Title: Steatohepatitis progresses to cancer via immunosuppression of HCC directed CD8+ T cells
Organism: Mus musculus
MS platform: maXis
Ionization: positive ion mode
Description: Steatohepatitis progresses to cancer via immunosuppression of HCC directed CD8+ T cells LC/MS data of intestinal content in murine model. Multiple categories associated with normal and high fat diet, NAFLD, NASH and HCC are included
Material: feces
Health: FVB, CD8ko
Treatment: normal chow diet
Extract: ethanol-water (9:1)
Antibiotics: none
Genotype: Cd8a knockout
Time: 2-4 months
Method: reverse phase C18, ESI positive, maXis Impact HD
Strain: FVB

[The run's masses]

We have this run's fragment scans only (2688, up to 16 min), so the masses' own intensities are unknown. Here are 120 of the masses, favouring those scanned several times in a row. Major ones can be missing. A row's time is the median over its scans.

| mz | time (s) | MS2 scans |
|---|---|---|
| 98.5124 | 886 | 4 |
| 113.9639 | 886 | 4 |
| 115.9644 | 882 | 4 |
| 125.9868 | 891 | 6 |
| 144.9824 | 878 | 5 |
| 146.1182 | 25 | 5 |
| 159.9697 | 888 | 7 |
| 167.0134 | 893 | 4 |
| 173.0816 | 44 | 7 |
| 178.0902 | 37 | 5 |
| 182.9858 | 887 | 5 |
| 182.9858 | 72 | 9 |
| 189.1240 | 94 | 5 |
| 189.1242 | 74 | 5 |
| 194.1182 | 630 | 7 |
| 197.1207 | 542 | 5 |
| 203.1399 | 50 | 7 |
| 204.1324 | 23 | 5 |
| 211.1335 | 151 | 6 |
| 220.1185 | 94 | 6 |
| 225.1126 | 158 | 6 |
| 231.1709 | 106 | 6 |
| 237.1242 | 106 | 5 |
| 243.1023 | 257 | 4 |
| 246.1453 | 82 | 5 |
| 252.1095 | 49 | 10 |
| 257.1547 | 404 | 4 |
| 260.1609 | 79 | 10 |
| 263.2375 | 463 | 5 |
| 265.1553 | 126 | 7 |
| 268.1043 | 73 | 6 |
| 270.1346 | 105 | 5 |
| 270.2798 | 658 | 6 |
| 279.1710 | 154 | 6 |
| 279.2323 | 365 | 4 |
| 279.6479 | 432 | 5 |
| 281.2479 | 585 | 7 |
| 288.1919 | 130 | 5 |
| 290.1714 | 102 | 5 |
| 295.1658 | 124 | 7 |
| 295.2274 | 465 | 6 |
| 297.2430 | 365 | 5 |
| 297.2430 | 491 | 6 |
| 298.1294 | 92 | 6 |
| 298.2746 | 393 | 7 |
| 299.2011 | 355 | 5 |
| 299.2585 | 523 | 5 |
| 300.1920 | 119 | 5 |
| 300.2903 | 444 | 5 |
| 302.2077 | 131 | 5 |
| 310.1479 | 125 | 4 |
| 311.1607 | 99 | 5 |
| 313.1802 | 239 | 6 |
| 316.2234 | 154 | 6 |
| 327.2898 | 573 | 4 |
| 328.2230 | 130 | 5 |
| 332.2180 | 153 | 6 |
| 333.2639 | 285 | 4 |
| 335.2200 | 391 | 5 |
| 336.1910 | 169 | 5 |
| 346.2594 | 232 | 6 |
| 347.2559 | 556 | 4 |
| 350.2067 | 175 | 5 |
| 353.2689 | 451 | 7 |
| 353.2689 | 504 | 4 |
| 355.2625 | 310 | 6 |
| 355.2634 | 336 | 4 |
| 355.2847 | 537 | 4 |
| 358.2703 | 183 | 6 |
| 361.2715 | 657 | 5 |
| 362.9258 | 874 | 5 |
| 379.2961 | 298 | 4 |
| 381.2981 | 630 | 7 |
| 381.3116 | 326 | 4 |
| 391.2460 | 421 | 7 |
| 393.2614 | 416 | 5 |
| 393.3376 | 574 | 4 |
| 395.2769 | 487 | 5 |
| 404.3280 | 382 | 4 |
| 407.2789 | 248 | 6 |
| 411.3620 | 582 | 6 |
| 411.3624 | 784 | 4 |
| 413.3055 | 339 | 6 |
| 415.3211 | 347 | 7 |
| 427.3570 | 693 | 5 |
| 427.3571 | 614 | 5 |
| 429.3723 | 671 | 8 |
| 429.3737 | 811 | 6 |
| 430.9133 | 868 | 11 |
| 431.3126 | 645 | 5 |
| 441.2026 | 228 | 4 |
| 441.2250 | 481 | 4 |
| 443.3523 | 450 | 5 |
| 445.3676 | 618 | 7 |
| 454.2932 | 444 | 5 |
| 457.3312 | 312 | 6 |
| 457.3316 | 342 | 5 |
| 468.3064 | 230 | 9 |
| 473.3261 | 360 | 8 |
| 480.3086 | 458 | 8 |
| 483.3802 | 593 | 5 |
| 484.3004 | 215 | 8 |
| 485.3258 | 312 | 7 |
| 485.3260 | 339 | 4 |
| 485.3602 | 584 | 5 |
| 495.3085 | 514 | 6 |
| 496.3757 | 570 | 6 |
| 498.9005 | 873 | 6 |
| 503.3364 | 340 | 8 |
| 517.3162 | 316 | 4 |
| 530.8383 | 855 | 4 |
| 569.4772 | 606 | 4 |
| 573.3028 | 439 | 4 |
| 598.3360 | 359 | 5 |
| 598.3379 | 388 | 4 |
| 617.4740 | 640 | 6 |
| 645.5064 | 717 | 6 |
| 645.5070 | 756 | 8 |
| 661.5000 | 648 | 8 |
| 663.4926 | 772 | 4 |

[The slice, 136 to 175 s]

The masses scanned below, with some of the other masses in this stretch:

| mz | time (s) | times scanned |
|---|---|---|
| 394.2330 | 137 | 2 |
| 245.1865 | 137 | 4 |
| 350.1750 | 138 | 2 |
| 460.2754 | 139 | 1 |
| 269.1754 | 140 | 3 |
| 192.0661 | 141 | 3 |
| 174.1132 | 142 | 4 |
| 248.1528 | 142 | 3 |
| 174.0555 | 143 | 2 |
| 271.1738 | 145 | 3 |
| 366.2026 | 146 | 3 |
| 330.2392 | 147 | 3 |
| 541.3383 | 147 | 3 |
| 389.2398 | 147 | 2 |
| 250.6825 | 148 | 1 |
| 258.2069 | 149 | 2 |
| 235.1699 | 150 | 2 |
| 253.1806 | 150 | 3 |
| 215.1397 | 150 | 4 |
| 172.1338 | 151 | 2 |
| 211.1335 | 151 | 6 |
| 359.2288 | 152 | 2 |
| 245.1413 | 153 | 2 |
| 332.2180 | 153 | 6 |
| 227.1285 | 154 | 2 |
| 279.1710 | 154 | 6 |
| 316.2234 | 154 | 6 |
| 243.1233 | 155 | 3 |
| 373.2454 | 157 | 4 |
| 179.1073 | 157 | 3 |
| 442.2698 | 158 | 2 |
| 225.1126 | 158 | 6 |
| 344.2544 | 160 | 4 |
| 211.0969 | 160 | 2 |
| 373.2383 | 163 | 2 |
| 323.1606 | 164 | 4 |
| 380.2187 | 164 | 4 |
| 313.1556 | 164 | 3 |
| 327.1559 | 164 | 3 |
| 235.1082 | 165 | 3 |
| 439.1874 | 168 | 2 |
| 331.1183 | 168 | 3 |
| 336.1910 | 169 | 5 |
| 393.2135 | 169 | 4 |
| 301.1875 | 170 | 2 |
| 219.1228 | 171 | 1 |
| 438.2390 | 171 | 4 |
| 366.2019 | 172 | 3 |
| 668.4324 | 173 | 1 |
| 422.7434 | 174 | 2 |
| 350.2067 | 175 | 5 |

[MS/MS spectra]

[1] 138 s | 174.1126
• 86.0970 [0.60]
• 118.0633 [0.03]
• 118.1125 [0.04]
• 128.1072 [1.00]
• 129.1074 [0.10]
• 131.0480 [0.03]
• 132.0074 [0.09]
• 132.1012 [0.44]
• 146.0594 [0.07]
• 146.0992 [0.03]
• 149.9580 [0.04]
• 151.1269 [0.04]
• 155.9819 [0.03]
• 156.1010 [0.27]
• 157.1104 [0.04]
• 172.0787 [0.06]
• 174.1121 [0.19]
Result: The ion is C8H16NO3+. (p = 0.96) Likely class: Carboxylic acids and derivatives. A better scan would help confirm this.

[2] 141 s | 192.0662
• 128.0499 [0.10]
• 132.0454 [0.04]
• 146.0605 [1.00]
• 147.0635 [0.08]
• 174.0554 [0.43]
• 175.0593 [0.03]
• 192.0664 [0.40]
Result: [M+H]+ of C10H9NO3, probably (2-oxo-2,3-dihydro-1H-indol-3-yl)acetic acid, O=C(O)CC1C(O)=Nc2ccccc21. (p = 0.78). Likely class: Indoles and derivatives.
Ranked candidates for C10H9NO3 [M+H]+:
- (2-oxo-2,3-dihydro-1H-indol-3-yl)acetic acid, O=C(O)CC1C(O)=Nc2ccccc21: 0.78
- 4-hydroxy-1,2-dihydroquinoline-2-carboxylic acid, O=C(O)C1C=C(O)c2ccccc2N1: 0.03
- other: 0.19

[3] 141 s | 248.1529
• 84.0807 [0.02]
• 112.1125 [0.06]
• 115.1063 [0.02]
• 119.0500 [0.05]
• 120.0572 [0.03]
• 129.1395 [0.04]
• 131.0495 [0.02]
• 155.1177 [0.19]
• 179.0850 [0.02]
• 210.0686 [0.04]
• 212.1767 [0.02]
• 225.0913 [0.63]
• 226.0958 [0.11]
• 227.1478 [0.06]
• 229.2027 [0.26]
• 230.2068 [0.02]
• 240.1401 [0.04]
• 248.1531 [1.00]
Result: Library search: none. No formula scored well. By mass alone: 129.1395 C7H17N2+, 112.1125 C7H14N+.

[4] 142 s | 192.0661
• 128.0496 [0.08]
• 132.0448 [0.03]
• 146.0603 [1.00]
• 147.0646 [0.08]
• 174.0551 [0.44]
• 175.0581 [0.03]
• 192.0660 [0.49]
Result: [M+H]+ of C10H9NO3, probably (2-oxo-2,3-dihydro-1H-indol-3-yl)acetic acid, O=C(O)CC1C(O)=Nc2ccccc21. (p = 0.78). Likely class: Indoles and derivatives.
Ranked candidates for C10H9NO3 [M+H]+:
- (2-oxo-2,3-dihydro-1H-indol-3-yl)acetic acid, O=C(O)CC1C(O)=Nc2ccccc21: 0.78
- 4-hydroxy-1,2-dihydroquinoline-2-carboxylic acid, O=C(O)C1C=C(O)c2ccccc2N1: 0.03
- other: 0.19

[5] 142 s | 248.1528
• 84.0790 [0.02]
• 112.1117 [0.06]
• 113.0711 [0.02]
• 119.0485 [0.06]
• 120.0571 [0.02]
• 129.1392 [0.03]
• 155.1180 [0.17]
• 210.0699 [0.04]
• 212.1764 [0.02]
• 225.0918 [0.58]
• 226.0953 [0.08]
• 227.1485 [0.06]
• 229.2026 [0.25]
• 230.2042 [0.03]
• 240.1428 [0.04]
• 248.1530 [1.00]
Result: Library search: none. No formula scored well. By mass alone: 129.1392 C7H17N2+, 112.1117 C7H14N+.

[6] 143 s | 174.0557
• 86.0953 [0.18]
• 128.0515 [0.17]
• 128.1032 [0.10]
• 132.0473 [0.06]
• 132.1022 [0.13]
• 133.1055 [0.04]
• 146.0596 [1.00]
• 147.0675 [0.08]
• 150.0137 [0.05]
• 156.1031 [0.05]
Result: Ion C10H8NO2+, likely [M+H]+ of C10H7NO2; structure open. A better scan would help confirm this. (p = 0.88).
Ranked candidates for C10H7NO2 [M+H]+:
- 2-quinolinecarboxylic acid, O=C(O)c1ccc2ccccc2n1: 0.08
- Quinoline-3-carboxylic acid, O=C(O)c1cnc2ccccc2c1: 0.06
- isoquinoline-3-carboxylic acid, O=C(O)c1cc2ccccc2cn1: 0.03
- other: 0.83

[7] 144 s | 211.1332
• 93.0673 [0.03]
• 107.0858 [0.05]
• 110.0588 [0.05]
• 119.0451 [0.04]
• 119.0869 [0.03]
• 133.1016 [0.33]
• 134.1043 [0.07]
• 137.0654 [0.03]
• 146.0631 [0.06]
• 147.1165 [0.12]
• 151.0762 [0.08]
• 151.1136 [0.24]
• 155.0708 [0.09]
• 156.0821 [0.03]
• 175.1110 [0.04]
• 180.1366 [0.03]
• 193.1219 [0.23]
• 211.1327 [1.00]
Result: The ion is C12H19O3+. (p = 1.00).
Ranked candidates for C12H18O3 [M+H]+:
- Jasmonic acid, CCC=CCC1C(=O)CCC1CC(=O)O: 0.34
- Botryosphaerinone, CCC=CCC1CC(=O)CC1CC(=O)O: 0.04
- other: 0.62

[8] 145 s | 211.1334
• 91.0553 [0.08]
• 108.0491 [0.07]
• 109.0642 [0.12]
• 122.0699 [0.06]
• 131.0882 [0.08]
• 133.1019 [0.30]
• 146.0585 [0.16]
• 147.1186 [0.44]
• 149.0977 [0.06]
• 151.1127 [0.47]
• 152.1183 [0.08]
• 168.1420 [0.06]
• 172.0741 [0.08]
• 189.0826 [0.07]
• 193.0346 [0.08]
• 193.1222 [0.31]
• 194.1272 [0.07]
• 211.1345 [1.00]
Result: The ion is C12H19O3+.

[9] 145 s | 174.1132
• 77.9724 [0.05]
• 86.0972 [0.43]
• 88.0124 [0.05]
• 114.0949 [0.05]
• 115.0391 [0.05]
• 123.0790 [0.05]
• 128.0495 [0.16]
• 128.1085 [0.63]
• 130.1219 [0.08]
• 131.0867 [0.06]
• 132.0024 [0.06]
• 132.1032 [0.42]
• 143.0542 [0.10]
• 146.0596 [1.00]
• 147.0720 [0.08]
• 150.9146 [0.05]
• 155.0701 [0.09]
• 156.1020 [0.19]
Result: Ion C8H16NO3+, likely [M+H]+ of C8H15NO3; structure open. A better scan would help confirm this. (p = 0.89).
Ranked candidates for C8H15NO3 [M+H]+:
- N-acetyl-l-leucine, CC(=O)NC(CC(C)C)C(=O)O: 0.31
- N-acetyl-d-norleucine, CCCCC(NC(C)=O)C(=O)O: 0.06
- N-Acetyl-allo-isoleucine, CCC(C)C(NC(C)=O)C(=O)O: 0.03
- other: 0.60

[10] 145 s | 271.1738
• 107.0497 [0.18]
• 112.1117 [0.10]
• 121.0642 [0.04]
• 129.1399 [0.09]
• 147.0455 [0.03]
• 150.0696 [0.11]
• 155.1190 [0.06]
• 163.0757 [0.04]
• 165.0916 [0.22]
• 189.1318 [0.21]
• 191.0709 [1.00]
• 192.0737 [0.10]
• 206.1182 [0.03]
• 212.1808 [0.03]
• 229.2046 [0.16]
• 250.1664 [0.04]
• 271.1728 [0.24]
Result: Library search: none. No formula scored well. By mass alone: 129.1399 C7H17N2+, 112.1117 C7H14N+.

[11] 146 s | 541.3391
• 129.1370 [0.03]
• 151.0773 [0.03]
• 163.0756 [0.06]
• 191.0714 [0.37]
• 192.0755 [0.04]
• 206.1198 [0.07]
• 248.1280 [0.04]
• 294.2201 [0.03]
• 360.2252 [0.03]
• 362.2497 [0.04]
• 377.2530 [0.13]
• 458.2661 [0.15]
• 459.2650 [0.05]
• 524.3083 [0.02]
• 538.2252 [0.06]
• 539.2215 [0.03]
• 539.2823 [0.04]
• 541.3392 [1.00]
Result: Ion C30H45N4O5+, likely [M+H]+ of C30H44N4O5; structure open. (p = 0.72)

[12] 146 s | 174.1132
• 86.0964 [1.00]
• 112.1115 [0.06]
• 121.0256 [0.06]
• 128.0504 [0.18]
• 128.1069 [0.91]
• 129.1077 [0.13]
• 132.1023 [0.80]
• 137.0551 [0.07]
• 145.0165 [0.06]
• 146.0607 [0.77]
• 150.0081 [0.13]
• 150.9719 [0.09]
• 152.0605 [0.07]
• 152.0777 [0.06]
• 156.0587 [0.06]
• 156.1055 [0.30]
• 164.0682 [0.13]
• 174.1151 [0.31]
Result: Ion C8H16NO3+, likely [M+H]+ of C8H15NO3; structure open. (p = 0.90). Likely class: Carboxylic acids and derivatives. A better scan would help confirm this.
Ranked candidates for C8H15NO3 [M+H]+:
- N-acetyl-l-leucine, CC(=O)NC(CC(C)C)C(=O)O: 0.31
- N-acetyl-d-norleucine, CCCCC(NC(C)=O)C(=O)O: 0.06
- N-Acetyl-allo-isoleucine, CCC(C)C(NC(C)=O)C(=O)O: 0.03
- other: 0.60

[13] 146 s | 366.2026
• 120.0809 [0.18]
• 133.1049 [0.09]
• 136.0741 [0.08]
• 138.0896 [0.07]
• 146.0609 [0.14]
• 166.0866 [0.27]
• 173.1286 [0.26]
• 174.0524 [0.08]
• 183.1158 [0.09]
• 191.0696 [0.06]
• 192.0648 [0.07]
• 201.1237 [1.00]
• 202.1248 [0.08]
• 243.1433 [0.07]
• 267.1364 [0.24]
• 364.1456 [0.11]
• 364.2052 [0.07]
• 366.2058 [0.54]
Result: [M+H]+ of C18H27N3O5; a weak lead is Thr-Val-Phe, CC(C)C(NC(=O)C(N)C(C)O)C(=O)NC(Cc1ccccc1)C(=O)O or something close to it. (p = 0.51)

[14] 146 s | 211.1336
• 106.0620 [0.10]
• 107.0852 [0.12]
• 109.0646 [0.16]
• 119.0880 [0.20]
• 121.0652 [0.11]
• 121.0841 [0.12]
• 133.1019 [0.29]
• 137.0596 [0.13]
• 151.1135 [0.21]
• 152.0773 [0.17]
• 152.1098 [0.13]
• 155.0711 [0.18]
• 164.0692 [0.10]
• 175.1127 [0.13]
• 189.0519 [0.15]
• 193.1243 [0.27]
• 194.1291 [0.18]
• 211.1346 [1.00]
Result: The ion is C12H19O3+.

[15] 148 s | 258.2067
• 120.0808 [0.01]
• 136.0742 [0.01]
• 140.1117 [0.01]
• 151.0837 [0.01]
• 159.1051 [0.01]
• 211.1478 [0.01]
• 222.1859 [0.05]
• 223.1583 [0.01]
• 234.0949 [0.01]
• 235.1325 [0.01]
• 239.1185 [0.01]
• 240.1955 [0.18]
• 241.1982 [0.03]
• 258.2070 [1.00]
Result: Ion C14H28NO3+, likely [M+H]+ of C14H27NO3; structure open. (p = 0.91).
Ranked candidates for C14H27NO3 [M+H]+:
- CC1NC(CCCCCCCC(=O)O)CCC1O: 0.21
- other: 0.79

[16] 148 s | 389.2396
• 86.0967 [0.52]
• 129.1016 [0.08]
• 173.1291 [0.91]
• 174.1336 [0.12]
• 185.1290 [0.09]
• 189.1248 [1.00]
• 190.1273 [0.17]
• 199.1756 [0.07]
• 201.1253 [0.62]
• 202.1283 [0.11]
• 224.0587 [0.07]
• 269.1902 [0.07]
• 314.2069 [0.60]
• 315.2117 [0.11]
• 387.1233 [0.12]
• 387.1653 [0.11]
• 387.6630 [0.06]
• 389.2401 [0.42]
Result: Ion C17H33N4O6+, likely [M+H]+ of C17H32N4O6; structure open. (p = 0.96) Likely class: Polypeptides.

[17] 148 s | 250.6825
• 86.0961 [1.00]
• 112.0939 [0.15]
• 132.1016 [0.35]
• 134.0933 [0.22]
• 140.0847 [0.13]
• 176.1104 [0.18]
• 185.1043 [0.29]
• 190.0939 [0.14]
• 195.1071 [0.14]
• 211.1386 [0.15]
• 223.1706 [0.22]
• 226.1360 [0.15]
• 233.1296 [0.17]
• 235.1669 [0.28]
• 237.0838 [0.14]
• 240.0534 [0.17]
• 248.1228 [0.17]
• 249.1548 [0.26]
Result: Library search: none. No formula scored well.

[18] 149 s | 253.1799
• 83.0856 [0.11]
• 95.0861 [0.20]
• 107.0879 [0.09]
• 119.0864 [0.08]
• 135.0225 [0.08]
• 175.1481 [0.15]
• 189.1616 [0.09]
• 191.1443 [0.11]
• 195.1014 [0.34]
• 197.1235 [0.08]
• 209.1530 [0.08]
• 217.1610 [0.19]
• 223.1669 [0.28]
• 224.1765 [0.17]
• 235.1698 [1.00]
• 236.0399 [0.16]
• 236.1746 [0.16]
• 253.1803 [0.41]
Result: Ion C15H25O3+, likely [M+H]+ of C15H24O3; structure open. (p = 0.84)

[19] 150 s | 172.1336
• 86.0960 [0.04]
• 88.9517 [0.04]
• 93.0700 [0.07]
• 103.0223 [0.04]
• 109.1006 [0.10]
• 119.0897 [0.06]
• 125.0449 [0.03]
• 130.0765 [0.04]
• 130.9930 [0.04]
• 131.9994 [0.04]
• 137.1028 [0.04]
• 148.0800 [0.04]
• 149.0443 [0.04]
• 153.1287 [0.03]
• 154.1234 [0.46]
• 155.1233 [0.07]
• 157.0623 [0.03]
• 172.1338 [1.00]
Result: The ion is C9H18NO2+. May be an in-source fragment. (p = 1.00)

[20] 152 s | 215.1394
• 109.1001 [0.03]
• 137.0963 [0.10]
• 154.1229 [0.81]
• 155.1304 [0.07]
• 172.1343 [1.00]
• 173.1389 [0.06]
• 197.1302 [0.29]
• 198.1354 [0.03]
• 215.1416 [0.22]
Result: The ion is C10H19N2O3+. (p = 1.00)

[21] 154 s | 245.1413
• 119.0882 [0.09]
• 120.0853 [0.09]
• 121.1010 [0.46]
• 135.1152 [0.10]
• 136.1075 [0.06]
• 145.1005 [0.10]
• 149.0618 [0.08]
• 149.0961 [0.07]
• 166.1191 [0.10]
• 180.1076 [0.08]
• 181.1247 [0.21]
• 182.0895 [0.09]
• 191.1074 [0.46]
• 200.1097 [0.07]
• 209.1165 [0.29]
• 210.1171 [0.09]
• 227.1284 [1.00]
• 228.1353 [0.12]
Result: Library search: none. No formula scored well. Precursor loses CH2O2 + H2O to 181.1247. By mass alone: 121.1010 C9H13+.

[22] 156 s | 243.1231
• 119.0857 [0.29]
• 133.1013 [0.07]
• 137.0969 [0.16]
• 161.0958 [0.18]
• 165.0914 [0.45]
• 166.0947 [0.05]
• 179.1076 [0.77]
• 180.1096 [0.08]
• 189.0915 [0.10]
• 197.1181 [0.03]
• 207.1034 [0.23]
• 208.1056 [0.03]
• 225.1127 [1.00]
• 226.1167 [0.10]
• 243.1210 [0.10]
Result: Ion C12H19O5+, likely [M+H]+ of C12H18O5; structure open. (p = 0.99).
Ranked candidates for C12H18O5 [M+H]+:
- O=C(O)CCC12CCCCC1(O)OC(=O)CC2: 0.10
- O=C(O)CCC1(CCC(=O)O)CCCCC1=O: 0.09
- O=C(O)CCCCC1C(=O)CCC1CC(=O)O (in silico): 0.07
- CC1CCC(CC(=O)O)C(CCC(=O)O)C1=O: 0.05
- 3-[3-(2-carboxyethyl)-2-oxocyclohexyl]propanoic acid, O=C(O)CCC1CCCC(CCC(=O)O)C1=O: 0.04
- other: 0.65

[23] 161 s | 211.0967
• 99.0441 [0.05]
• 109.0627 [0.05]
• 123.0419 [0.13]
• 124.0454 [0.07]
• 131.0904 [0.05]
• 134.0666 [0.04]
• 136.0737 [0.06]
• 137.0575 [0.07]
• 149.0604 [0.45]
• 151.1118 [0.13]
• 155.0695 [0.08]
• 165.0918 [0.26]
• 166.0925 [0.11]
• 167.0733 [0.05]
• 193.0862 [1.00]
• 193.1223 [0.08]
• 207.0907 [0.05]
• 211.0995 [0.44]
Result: Ion C11H15O4+, likely [M+H]+ of C11H14O4; structure open. (p = 0.93).
Ranked candidates for C11H14O4 [M+H]+:
- O=C(O)CCCCc1cc(O)cc(O)c1: 0.42
- 5-34DiHydroxyPhenylValeric acid, O=C(O)CCCCc1ccc(O)c(O)c1: 0.08
- other: 0.50

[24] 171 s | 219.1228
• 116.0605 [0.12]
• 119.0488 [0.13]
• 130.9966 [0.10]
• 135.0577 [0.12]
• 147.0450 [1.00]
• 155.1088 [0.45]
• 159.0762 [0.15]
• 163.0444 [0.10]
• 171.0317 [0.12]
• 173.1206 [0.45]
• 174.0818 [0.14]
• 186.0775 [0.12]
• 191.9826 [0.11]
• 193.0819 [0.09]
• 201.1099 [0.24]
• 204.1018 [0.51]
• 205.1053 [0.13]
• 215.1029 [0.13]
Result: The ion is C10H19O5+. A better scan would help confirm this. Much of the strong signal is not assigned to this ion.

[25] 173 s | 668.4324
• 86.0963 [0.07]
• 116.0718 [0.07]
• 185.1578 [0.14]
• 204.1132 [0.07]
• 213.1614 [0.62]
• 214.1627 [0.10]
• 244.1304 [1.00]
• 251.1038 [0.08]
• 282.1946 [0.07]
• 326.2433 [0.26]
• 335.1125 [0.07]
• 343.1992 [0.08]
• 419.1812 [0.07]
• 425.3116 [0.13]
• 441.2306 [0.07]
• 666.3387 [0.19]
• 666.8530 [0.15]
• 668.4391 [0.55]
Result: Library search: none. No formula scored well. By mass alone: 116.0718 C5H10NO2+, 86.0963 C5H12N+.

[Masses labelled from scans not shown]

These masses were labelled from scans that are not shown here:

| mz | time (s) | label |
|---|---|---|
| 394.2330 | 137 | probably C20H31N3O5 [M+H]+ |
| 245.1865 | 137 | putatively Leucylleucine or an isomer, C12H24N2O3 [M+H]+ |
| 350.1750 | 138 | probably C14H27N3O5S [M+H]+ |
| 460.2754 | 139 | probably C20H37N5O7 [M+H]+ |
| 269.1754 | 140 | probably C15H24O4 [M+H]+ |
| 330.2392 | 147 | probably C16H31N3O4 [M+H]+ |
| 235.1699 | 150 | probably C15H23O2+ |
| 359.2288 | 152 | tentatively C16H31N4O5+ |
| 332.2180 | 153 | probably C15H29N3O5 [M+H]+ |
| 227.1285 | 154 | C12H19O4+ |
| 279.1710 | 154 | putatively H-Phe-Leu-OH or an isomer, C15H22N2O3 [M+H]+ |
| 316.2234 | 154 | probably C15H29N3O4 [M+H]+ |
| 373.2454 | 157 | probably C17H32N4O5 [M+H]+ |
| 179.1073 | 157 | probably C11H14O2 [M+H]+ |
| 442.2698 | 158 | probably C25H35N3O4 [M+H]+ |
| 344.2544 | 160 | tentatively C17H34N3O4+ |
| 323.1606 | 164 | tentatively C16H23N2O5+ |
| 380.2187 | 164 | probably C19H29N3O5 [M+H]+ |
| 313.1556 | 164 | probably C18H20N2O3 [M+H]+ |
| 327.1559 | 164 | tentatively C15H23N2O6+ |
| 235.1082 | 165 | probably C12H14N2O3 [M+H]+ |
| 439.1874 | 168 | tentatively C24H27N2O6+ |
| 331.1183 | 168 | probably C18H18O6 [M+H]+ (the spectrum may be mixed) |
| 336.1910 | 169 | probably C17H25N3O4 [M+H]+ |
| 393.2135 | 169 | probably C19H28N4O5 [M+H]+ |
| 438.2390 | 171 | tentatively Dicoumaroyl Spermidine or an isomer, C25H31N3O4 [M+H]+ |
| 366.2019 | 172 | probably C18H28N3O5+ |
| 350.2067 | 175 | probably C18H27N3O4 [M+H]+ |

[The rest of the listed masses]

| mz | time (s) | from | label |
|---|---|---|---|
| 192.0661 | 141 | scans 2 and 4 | likely (2-oxo-2,3-dihydro-1H-indol-3-yl)acetic acid, C10H9NO3 [M+H]+ |
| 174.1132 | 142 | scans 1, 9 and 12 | probably C8H15NO3 [M+H]+ |
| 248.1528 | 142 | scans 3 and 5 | unknown |
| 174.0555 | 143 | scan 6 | probably C10H7NO2 [M+H]+ |
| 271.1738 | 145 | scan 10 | unknown |
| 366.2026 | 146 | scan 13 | tentatively Thr-Val-Phe or an isomer, C18H27N3O5 [M+H]+ |
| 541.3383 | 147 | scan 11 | probably C30H44N4O5 [M+H]+ |
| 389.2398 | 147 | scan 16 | probably C17H32N4O6 [M+H]+ |
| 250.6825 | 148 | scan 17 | unknown |
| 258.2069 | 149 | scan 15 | probably C14H27NO3 [M+H]+ |
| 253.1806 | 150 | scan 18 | probably C15H24O3 [M+H]+ |
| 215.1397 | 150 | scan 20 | C10H19N2O3+ |
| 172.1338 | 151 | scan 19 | C9H18NO2+ |
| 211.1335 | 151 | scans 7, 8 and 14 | C12H19O3+ |
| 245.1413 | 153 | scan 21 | unknown |
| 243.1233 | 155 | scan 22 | probably C12H18O5 [M+H]+ |
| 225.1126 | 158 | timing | probably [M+H-H2O]+ of the molecule that gives 243.1233 (C12H18O5) |
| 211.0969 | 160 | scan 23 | probably C11H14O4 [M+H]+ |
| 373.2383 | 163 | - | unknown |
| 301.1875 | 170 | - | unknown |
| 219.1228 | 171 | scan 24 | probably C10H19O5+ (the spectrum may be mixed) |
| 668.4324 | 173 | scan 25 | unknown |
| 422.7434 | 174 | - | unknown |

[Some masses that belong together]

- At 155 s, 2 masses probably come from one molecule, C12H18O5: 243.1233 [M+H]+ and 225.1126 [M+H-H2O]+.